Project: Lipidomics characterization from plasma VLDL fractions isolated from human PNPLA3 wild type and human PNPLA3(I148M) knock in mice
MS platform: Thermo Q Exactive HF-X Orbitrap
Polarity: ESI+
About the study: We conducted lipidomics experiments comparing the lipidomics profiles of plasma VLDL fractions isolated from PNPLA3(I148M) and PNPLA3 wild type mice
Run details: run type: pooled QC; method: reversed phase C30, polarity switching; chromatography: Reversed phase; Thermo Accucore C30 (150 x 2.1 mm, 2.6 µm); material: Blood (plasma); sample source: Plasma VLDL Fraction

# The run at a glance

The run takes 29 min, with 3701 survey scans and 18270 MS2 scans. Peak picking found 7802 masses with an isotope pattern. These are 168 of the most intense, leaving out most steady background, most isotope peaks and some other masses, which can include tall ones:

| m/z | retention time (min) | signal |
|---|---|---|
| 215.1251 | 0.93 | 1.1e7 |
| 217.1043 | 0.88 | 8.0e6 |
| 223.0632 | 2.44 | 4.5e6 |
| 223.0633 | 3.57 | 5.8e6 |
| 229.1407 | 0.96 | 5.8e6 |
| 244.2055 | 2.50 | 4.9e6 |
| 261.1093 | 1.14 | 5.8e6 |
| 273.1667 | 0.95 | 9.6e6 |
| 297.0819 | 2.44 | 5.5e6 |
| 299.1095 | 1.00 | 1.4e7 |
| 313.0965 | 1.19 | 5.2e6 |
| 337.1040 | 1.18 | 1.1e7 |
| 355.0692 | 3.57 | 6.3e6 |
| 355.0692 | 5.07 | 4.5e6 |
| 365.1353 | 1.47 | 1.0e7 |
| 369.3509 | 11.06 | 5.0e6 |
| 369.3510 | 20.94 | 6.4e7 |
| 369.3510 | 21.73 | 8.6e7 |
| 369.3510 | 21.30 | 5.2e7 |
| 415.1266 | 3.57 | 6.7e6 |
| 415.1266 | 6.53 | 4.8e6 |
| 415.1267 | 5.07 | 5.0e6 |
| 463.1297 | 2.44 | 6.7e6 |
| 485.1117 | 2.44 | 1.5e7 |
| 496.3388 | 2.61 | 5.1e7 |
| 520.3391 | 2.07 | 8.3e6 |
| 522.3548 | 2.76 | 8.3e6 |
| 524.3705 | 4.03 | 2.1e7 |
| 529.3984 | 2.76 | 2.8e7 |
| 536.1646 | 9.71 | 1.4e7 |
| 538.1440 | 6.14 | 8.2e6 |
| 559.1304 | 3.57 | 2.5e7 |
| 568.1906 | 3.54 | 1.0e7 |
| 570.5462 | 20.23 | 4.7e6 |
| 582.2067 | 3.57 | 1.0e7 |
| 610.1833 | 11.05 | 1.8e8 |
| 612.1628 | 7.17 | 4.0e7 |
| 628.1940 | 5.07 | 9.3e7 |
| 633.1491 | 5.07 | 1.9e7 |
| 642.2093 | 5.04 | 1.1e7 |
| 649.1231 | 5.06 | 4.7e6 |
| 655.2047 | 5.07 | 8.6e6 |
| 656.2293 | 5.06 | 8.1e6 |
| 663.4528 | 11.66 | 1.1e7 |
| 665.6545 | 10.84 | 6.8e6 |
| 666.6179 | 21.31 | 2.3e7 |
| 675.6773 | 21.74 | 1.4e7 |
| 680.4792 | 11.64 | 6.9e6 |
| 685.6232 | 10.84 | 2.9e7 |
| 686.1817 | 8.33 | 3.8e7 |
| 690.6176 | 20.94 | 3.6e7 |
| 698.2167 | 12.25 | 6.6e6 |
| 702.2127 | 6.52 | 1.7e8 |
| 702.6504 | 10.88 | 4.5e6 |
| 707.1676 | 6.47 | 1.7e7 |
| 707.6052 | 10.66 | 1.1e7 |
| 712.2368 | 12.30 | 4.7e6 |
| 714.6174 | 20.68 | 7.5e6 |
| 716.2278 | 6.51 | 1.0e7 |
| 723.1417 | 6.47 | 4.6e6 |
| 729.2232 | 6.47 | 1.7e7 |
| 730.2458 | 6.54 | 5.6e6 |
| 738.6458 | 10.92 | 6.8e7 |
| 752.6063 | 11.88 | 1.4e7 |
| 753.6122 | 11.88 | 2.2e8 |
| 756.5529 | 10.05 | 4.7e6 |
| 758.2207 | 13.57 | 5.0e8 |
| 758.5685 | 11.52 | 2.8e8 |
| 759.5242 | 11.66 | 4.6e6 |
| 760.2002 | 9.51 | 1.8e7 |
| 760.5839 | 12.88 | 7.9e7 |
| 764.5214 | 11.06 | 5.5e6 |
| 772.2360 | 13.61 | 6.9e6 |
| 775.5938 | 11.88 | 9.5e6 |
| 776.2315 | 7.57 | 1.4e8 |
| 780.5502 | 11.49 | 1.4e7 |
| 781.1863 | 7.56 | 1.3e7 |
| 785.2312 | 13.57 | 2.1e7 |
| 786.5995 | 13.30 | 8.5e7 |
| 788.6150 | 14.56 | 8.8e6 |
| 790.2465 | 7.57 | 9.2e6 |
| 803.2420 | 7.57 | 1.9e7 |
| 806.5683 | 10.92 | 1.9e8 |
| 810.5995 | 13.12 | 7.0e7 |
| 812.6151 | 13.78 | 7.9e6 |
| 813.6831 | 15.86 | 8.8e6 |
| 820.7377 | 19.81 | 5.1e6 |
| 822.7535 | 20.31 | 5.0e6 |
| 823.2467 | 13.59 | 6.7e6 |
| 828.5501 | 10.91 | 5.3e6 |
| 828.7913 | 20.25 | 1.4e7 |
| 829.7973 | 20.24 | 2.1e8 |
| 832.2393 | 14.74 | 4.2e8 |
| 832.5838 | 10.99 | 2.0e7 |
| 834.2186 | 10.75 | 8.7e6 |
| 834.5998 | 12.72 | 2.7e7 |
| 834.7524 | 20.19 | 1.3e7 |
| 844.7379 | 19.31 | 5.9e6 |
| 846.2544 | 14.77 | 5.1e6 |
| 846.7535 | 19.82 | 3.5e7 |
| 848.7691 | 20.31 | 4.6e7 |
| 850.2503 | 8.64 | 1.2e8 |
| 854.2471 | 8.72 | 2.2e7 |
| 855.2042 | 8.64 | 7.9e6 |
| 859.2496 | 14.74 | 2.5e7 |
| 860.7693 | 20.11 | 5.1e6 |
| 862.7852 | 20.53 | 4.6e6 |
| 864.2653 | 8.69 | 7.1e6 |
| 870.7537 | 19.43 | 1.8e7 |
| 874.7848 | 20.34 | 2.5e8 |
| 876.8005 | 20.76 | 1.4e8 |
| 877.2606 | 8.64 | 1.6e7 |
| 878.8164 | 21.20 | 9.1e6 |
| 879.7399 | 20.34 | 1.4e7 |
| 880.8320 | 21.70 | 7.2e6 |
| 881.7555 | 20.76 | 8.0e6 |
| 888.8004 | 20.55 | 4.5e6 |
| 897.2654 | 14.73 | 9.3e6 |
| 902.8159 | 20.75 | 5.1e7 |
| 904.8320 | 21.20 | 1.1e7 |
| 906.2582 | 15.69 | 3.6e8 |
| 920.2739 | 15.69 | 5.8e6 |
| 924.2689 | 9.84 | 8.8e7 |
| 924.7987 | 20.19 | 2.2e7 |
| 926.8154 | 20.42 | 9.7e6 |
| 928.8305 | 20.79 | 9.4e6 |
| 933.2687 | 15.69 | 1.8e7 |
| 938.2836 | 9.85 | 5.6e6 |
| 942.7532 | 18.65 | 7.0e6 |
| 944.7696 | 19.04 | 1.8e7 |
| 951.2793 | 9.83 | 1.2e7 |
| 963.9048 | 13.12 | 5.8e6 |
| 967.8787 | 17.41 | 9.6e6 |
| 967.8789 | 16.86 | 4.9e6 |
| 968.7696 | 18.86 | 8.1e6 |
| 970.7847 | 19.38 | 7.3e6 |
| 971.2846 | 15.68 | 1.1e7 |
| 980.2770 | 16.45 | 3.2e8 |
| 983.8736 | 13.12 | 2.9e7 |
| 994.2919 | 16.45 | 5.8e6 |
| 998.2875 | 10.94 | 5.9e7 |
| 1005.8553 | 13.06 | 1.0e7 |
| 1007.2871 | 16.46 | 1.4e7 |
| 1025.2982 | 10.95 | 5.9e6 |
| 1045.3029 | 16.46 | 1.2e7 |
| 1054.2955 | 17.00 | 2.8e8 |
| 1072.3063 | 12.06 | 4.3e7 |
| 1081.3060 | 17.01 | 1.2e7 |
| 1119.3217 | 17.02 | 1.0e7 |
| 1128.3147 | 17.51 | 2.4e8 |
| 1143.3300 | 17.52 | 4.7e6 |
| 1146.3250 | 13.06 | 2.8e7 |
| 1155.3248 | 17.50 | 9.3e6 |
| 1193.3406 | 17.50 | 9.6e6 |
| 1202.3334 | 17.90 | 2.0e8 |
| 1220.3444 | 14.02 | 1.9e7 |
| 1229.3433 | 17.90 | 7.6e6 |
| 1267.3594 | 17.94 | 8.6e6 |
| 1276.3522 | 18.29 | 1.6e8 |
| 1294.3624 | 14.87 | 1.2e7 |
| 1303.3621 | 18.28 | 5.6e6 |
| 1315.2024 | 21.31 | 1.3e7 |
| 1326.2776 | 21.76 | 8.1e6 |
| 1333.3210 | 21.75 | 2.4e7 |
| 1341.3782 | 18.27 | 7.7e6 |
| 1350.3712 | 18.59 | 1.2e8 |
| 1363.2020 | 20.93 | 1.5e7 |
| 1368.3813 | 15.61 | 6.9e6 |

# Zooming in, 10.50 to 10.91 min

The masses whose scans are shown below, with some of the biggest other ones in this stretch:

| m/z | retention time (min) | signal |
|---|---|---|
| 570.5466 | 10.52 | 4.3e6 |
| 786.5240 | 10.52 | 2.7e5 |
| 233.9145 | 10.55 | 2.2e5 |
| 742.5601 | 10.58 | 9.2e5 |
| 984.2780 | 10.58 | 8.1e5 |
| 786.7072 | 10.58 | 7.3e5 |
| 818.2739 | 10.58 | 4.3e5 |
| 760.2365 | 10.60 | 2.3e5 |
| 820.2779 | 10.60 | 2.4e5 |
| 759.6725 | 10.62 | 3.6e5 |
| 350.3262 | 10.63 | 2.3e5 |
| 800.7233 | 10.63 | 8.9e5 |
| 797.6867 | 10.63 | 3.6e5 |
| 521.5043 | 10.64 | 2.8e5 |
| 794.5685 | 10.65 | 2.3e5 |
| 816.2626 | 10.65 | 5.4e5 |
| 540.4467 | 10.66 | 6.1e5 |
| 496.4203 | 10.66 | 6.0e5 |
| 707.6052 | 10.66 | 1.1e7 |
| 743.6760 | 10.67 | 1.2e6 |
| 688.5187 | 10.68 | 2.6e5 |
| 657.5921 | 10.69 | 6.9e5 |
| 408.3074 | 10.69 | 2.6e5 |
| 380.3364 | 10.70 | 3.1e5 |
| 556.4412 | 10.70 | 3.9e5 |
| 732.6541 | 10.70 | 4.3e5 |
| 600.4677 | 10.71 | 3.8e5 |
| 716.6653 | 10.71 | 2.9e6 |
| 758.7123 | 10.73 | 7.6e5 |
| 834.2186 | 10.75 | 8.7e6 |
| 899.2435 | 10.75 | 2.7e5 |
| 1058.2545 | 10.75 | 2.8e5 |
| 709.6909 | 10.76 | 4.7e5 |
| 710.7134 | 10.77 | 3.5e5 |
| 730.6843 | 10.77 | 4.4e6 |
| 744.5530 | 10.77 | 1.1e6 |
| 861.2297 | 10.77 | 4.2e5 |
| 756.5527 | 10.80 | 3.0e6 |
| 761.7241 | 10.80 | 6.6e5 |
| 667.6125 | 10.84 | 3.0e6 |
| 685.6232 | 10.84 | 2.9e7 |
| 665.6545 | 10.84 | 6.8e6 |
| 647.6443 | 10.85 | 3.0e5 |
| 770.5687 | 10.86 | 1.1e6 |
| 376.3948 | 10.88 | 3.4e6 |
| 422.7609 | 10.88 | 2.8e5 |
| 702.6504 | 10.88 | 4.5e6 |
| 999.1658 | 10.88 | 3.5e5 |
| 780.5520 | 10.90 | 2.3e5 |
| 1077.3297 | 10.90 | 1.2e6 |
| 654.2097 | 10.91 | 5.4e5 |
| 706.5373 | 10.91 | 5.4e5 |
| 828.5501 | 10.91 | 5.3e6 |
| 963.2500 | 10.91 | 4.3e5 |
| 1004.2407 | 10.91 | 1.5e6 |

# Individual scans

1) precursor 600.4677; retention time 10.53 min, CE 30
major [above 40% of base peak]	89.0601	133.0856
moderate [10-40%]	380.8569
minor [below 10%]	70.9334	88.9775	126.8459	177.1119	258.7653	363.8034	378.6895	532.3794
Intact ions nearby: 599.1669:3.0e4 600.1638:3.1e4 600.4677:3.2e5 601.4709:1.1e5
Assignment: [M+NH4]+ of C30H62O10; probably Polidocanol, CCCCCCCCCCCCOCCOCCOCCOCCOCCOCCOCCOCCOCCO or a near isomer. Estimated probability 0.82. Likely class: Organooxygen compounds. A better scan would help confirm this.
Peaks:
  177.1119 C8H17O4+
  133.0856 C6H13O3+
  89.0601 C4H9O2+

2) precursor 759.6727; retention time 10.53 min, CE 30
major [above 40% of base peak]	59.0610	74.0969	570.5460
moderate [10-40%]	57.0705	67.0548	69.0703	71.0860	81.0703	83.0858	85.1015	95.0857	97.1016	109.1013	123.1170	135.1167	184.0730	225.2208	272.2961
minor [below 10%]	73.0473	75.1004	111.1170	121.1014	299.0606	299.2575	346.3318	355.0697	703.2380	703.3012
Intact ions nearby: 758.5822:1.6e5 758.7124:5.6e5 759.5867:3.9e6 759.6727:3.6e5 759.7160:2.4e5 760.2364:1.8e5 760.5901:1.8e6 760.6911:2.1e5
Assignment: Fragments with one fitting formula: 135.1167 C10H15+, 123.1170 C9H15+, 121.1014 C9H13+, 111.1170 C8H15+, 109.1013 C8H13+, 97.1016 C7H13+, 95.0857 C7H11+, 85.1015 C6H13+, 83.0858 C6H11+, 81.0703 C6H9+, 74.0969 C4H12N+, 71.0860 C5H11+, 69.0703 C5H9+. No formula scored well. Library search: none. The spectrum may be mixed.

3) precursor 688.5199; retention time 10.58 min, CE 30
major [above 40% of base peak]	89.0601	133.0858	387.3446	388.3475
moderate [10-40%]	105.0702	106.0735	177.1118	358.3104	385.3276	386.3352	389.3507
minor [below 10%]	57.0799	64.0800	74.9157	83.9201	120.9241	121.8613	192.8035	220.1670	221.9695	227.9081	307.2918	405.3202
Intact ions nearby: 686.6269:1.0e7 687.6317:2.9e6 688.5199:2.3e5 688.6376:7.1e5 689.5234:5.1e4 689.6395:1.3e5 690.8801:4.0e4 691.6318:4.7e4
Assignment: Tentative composition C34H74NO12+. Estimated probability 0.59. The spectrum may be mixed.
Peaks:
  358.3104 C24H40NO+
  177.1118 C8H17O4+
  133.0858 C6H13O3+
  105.0702 C8H9+
  89.0601 C4H9O2+

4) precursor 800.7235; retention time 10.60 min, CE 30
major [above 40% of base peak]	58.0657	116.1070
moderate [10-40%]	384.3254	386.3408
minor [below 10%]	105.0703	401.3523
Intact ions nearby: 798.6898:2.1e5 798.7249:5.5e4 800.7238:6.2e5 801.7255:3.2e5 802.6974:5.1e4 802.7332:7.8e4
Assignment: Fragments with one fitting formula: 116.1070 C6H14NO+, 105.0703 C8H9+. No formula scored well. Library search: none.

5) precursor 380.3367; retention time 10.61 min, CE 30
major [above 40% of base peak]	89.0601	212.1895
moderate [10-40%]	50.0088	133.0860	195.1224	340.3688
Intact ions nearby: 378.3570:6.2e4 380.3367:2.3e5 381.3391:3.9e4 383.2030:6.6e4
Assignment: Tentative composition C20H46NO5+. Some main peaks are unassigned, so the spectrum may be mixed.

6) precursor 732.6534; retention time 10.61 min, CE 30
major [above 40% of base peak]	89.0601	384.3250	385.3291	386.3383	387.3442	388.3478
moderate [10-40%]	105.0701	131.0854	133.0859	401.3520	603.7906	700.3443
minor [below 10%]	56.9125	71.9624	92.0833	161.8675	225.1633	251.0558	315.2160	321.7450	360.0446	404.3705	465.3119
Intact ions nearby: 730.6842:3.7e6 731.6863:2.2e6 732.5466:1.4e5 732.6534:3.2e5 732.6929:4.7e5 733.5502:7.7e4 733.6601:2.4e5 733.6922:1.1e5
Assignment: Fragments with one fitting formula: 133.0859 C6H13O3+, 131.0854 C10H11+, 105.0701 C8H9+, 89.0601 C4H9O2+. No formula scored well. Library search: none. The spectrum may be mixed.

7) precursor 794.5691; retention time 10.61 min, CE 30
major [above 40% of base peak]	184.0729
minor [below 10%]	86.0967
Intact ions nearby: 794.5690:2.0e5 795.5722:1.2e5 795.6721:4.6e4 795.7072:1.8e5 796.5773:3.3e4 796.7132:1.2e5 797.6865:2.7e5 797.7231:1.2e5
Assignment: Tentative composition C45H81NO8P+. Estimated probability 0.85. Likely class: Glycerophospholipids.
Peaks:
  184.0729 C5H15NO4P+
  86.0967 C5H12N+

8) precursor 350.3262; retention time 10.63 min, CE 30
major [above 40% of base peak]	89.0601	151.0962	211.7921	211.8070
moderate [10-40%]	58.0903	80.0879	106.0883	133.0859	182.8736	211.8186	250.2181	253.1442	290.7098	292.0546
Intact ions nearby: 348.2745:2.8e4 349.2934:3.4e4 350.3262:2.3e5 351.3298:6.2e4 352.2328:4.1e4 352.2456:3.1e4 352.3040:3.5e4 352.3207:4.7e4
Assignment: Tentative composition C19H44NO4+. The call may need more than this one scan. Some main peaks are unassigned, so the spectrum may be mixed.

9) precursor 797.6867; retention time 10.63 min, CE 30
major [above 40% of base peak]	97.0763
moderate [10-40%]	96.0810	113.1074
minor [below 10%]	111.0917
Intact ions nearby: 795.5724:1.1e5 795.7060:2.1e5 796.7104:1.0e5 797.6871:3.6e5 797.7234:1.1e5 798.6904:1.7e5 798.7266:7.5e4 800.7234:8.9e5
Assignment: Fragments with one fitting formula: 113.1074 C6H13N2+, 111.0917 C6H11N2+, 97.0763 C5H9N2+, 96.0810 C6H10N+. No formula scored well. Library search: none.

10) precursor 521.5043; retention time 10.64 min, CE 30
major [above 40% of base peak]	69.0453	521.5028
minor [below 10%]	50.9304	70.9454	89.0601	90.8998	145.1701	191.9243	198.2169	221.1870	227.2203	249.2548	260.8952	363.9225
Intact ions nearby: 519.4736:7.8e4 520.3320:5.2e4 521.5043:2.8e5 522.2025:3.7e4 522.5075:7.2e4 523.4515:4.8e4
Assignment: Fragments with one fitting formula: 145.1701 C8H21N2+, 89.0601 C4H9O2+, 69.0453 C3H5N2+. Formula candidates: C33H65N2O2+ 0.37. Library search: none.

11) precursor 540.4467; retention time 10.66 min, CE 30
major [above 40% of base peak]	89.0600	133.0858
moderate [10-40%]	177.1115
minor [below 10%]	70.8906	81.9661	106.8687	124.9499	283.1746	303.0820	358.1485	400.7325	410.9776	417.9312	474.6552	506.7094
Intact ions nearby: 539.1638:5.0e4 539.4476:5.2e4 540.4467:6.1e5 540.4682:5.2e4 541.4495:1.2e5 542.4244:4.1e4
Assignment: Tentative composition C28H62NO8+. The call may need more than this one scan. Estimated probability 0.78.
Peaks:
  283.1746 C12H27O7+
Ranked candidates for C28H58O8 [M+NH4]+:
  Poly THF n7, OCCCCOCCCCOCCCCOCCCCOCCCCOCCCCOCCCCO (0.16)
  not listed (0.84)

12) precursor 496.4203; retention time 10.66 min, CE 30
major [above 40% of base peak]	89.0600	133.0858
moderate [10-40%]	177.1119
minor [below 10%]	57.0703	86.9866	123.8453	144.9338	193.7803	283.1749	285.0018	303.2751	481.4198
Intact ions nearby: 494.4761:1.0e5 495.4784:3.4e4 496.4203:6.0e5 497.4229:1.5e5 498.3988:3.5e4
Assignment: Ion C26H58NO7+, likely [M+NH4]+ of C26H54O7; structure open. Estimated probability 0.88.
Peaks:
  283.1749 C12H27O7+
  57.0703 C4H9+

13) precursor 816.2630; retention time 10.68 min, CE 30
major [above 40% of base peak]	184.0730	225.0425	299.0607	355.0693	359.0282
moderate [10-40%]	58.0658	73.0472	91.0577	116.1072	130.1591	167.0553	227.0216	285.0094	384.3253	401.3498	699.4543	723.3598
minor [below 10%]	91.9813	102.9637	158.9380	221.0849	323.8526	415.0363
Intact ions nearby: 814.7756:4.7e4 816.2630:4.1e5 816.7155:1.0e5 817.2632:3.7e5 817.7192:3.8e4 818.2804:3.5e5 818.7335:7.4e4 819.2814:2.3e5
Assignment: Likely siloxane background ion. Estimated probability 0.95.

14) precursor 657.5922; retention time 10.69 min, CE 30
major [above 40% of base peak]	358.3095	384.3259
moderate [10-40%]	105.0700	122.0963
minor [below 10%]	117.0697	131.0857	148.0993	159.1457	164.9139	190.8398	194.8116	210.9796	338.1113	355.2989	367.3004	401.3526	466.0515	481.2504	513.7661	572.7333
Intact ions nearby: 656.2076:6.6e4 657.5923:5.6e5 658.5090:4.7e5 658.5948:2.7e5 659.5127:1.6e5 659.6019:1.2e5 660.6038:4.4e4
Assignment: Tentative composition C42H77N2O3+.

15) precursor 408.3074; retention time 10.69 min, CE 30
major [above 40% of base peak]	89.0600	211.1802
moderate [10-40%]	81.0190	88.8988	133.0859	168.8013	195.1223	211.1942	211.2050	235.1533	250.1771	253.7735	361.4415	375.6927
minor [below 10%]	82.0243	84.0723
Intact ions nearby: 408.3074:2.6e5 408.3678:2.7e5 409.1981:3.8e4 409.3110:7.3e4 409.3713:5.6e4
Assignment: Fragments with one fitting formula: 133.0859 C6H13O3+, 89.0600 C4H9O2+. No formula scored well. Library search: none. The spectrum may be mixed.

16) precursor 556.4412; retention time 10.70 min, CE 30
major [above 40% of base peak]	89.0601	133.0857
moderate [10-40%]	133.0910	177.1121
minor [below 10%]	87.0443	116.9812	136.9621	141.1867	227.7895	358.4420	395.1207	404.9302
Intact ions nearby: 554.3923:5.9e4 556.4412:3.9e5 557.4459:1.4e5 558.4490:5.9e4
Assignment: Tentatively Octaethylene glycol monododecyl ether, CCCCCCCCCCCCOCCOCCOCCOCCOCCOCCOCCOCCO or a related isomer (C28H58O9, [M+NH4]+). Estimated probability 0.52. Likely class: Organooxygen compounds.
Peaks:
  177.1121 C8H17O4+
  133.0857 C6H13O3+
  116.9812 C3HO5+
  89.0601 C4H9O2+
  87.0443 C4H7O2+
Ranked candidates for C28H58O9 [M+NH4]+:
  Octaethylene glycol monododecyl ether, CCCCCCCCCCCCOCCOCCOCCOCCOCCOCCOCCOCCO (0.44)
  not listed (0.56)

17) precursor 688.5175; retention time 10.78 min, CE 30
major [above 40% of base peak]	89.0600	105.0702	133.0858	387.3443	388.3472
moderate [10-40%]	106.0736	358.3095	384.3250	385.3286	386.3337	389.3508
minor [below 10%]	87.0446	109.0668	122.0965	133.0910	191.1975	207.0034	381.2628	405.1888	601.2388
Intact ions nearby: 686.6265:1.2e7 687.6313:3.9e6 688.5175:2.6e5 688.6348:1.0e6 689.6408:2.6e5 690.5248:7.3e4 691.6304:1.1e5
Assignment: Fragments with one fitting formula: 133.0858 C6H13O3+, 122.0965 C8H12N+, 105.0702 C8H9+, 89.0600 C4H9O2+, 87.0446 C4H7O2+. No formula scored well. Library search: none. The spectrum may be mixed.

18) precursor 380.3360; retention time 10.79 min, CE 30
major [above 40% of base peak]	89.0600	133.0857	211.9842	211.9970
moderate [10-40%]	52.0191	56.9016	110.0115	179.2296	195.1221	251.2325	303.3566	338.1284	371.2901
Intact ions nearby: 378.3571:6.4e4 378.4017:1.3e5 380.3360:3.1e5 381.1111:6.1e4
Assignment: Fragments with one fitting formula: 133.0857 C6H13O3+, 89.0600 C4H9O2+. No formula scored well. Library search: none.

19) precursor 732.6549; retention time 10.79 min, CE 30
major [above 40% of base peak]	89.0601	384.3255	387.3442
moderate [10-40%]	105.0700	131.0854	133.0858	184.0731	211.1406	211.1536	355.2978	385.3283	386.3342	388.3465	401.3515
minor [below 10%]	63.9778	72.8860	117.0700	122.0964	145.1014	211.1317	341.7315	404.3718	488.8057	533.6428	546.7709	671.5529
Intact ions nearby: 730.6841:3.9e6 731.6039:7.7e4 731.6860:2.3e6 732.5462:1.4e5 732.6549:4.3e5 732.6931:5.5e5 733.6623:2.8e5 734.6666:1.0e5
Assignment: Fragments with one fitting formula: 145.1014 C11H13+, 133.0858 C6H13O3+, 131.0854 C10H11+, 122.0964 C8H12N+, 117.0700 C9H9+, 105.0700 C8H9+, 89.0601 C4H9O2+. No formula scored well. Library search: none. The spectrum may be mixed.

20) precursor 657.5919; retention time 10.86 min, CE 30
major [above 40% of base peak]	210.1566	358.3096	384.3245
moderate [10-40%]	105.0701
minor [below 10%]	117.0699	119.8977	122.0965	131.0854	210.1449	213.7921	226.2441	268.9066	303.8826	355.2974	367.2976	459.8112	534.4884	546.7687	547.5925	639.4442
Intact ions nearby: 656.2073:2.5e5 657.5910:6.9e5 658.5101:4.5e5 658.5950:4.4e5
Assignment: Fragments with one fitting formula: 131.0854 C10H11+, 122.0965 C8H12N+, 117.0699 C9H9+, 105.0701 C8H9+. No formula scored well. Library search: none.

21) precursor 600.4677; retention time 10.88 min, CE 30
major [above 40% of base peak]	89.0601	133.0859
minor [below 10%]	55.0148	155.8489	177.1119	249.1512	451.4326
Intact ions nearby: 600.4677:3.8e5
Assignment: [M+NH4]+ of C30H62O10: Polidocanol, CCCCCCCCCCCCOCCOCCOCCOCCOCCOCCOCCOCCOCCO, or an isomer much like it. Estimated probability 0.96. Likely class: Organooxygen compounds.
Peaks:
  177.1119 C8H17O4+
  133.0859 C6H13O3+
  89.0601 C4H9O2+
Ranked candidates for C30H62O10 [M+NH4]+:
  Polidocanol, CCCCCCCCCCCCOCCOCCOCCOCCOCCOCCOCCOCCOCCO (0.43)
  not listed (0.57)

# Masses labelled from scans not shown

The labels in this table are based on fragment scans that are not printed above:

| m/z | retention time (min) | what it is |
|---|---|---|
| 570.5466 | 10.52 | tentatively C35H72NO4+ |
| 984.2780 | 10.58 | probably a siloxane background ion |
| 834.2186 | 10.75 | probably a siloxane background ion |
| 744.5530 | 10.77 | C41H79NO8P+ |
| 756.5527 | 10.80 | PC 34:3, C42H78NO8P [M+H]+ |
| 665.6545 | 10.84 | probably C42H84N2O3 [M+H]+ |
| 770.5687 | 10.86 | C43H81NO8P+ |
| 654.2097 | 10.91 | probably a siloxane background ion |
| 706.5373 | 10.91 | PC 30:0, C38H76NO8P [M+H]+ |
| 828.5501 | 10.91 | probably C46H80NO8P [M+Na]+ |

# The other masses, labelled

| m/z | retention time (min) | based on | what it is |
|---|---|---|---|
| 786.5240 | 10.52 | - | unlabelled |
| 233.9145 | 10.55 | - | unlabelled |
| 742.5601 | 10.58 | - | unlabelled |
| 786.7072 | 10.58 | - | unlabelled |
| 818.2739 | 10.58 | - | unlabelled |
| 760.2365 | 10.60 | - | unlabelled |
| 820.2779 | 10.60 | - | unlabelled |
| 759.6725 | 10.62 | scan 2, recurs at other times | unlabelled (perhaps background, or a peak's tail) |
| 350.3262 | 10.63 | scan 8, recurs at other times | tentatively C19H44NO4+ (the spectrum may be mixed) (perhaps background, or a peak's tail) |
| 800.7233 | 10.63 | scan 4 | unlabelled |
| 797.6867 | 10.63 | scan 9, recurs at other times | unlabelled (perhaps background, or a peak's tail) |
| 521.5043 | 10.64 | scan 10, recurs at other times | unlabelled (perhaps background, or a peak's tail) |
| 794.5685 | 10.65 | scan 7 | tentatively C45H81NO8P+ |
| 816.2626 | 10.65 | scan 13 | probably a siloxane background ion |
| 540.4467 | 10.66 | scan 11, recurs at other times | tentatively C28H62NO8+ (perhaps background, or a peak's tail) |
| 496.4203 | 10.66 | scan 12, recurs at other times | probably C26H54O7 [M+NH4]+ (perhaps background, or a peak's tail) |
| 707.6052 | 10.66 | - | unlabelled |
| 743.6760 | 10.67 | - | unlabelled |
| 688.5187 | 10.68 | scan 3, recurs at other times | tentatively C34H74NO12+ (the spectrum may be mixed) (perhaps background, or a peak's tail) |
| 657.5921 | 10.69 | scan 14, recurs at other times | tentatively C42H77N2O3+ (perhaps background, or a peak's tail) |
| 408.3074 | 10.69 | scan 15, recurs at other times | unlabelled (perhaps background, or a peak's tail) |
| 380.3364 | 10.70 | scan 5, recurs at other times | tentatively C20H46NO5+ (the spectrum may be mixed) (perhaps background, or a peak's tail) |
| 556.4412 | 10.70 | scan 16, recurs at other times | tentatively Octaethylene glycol monododecyl ether or an isomer, C28H58O9 [M+NH4]+, usually a lab contaminant (perhaps background, or a peak's tail) |
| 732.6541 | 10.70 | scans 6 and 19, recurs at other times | unlabelled (perhaps background, or a peak's tail) |
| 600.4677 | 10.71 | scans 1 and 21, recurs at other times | likely Polidocanol or an isomer, C30H62O10 [M+NH4]+, usually a lab contaminant (perhaps background, or a peak's tail) |
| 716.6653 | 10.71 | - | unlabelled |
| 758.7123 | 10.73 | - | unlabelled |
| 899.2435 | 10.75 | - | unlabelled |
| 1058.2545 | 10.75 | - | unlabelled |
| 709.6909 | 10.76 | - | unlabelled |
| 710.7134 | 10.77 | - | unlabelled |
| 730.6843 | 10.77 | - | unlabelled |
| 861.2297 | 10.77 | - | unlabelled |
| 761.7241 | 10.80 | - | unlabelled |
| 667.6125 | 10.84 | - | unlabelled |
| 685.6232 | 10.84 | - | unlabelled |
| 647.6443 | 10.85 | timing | probably [M+H-H2O]+ of the molecule that gives 665.6545 (C42H84N2O3) |
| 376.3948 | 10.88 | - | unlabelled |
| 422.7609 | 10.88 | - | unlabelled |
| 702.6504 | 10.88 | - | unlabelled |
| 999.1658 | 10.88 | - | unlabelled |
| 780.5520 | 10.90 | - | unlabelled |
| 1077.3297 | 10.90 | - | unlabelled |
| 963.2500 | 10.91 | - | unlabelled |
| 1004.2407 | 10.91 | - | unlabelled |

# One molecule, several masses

- At 10.84 min, 2 masses probably come from one molecule, C42H84N2O3: 665.6545 [M+H]+ and 647.6443 [M+H-H2O]+.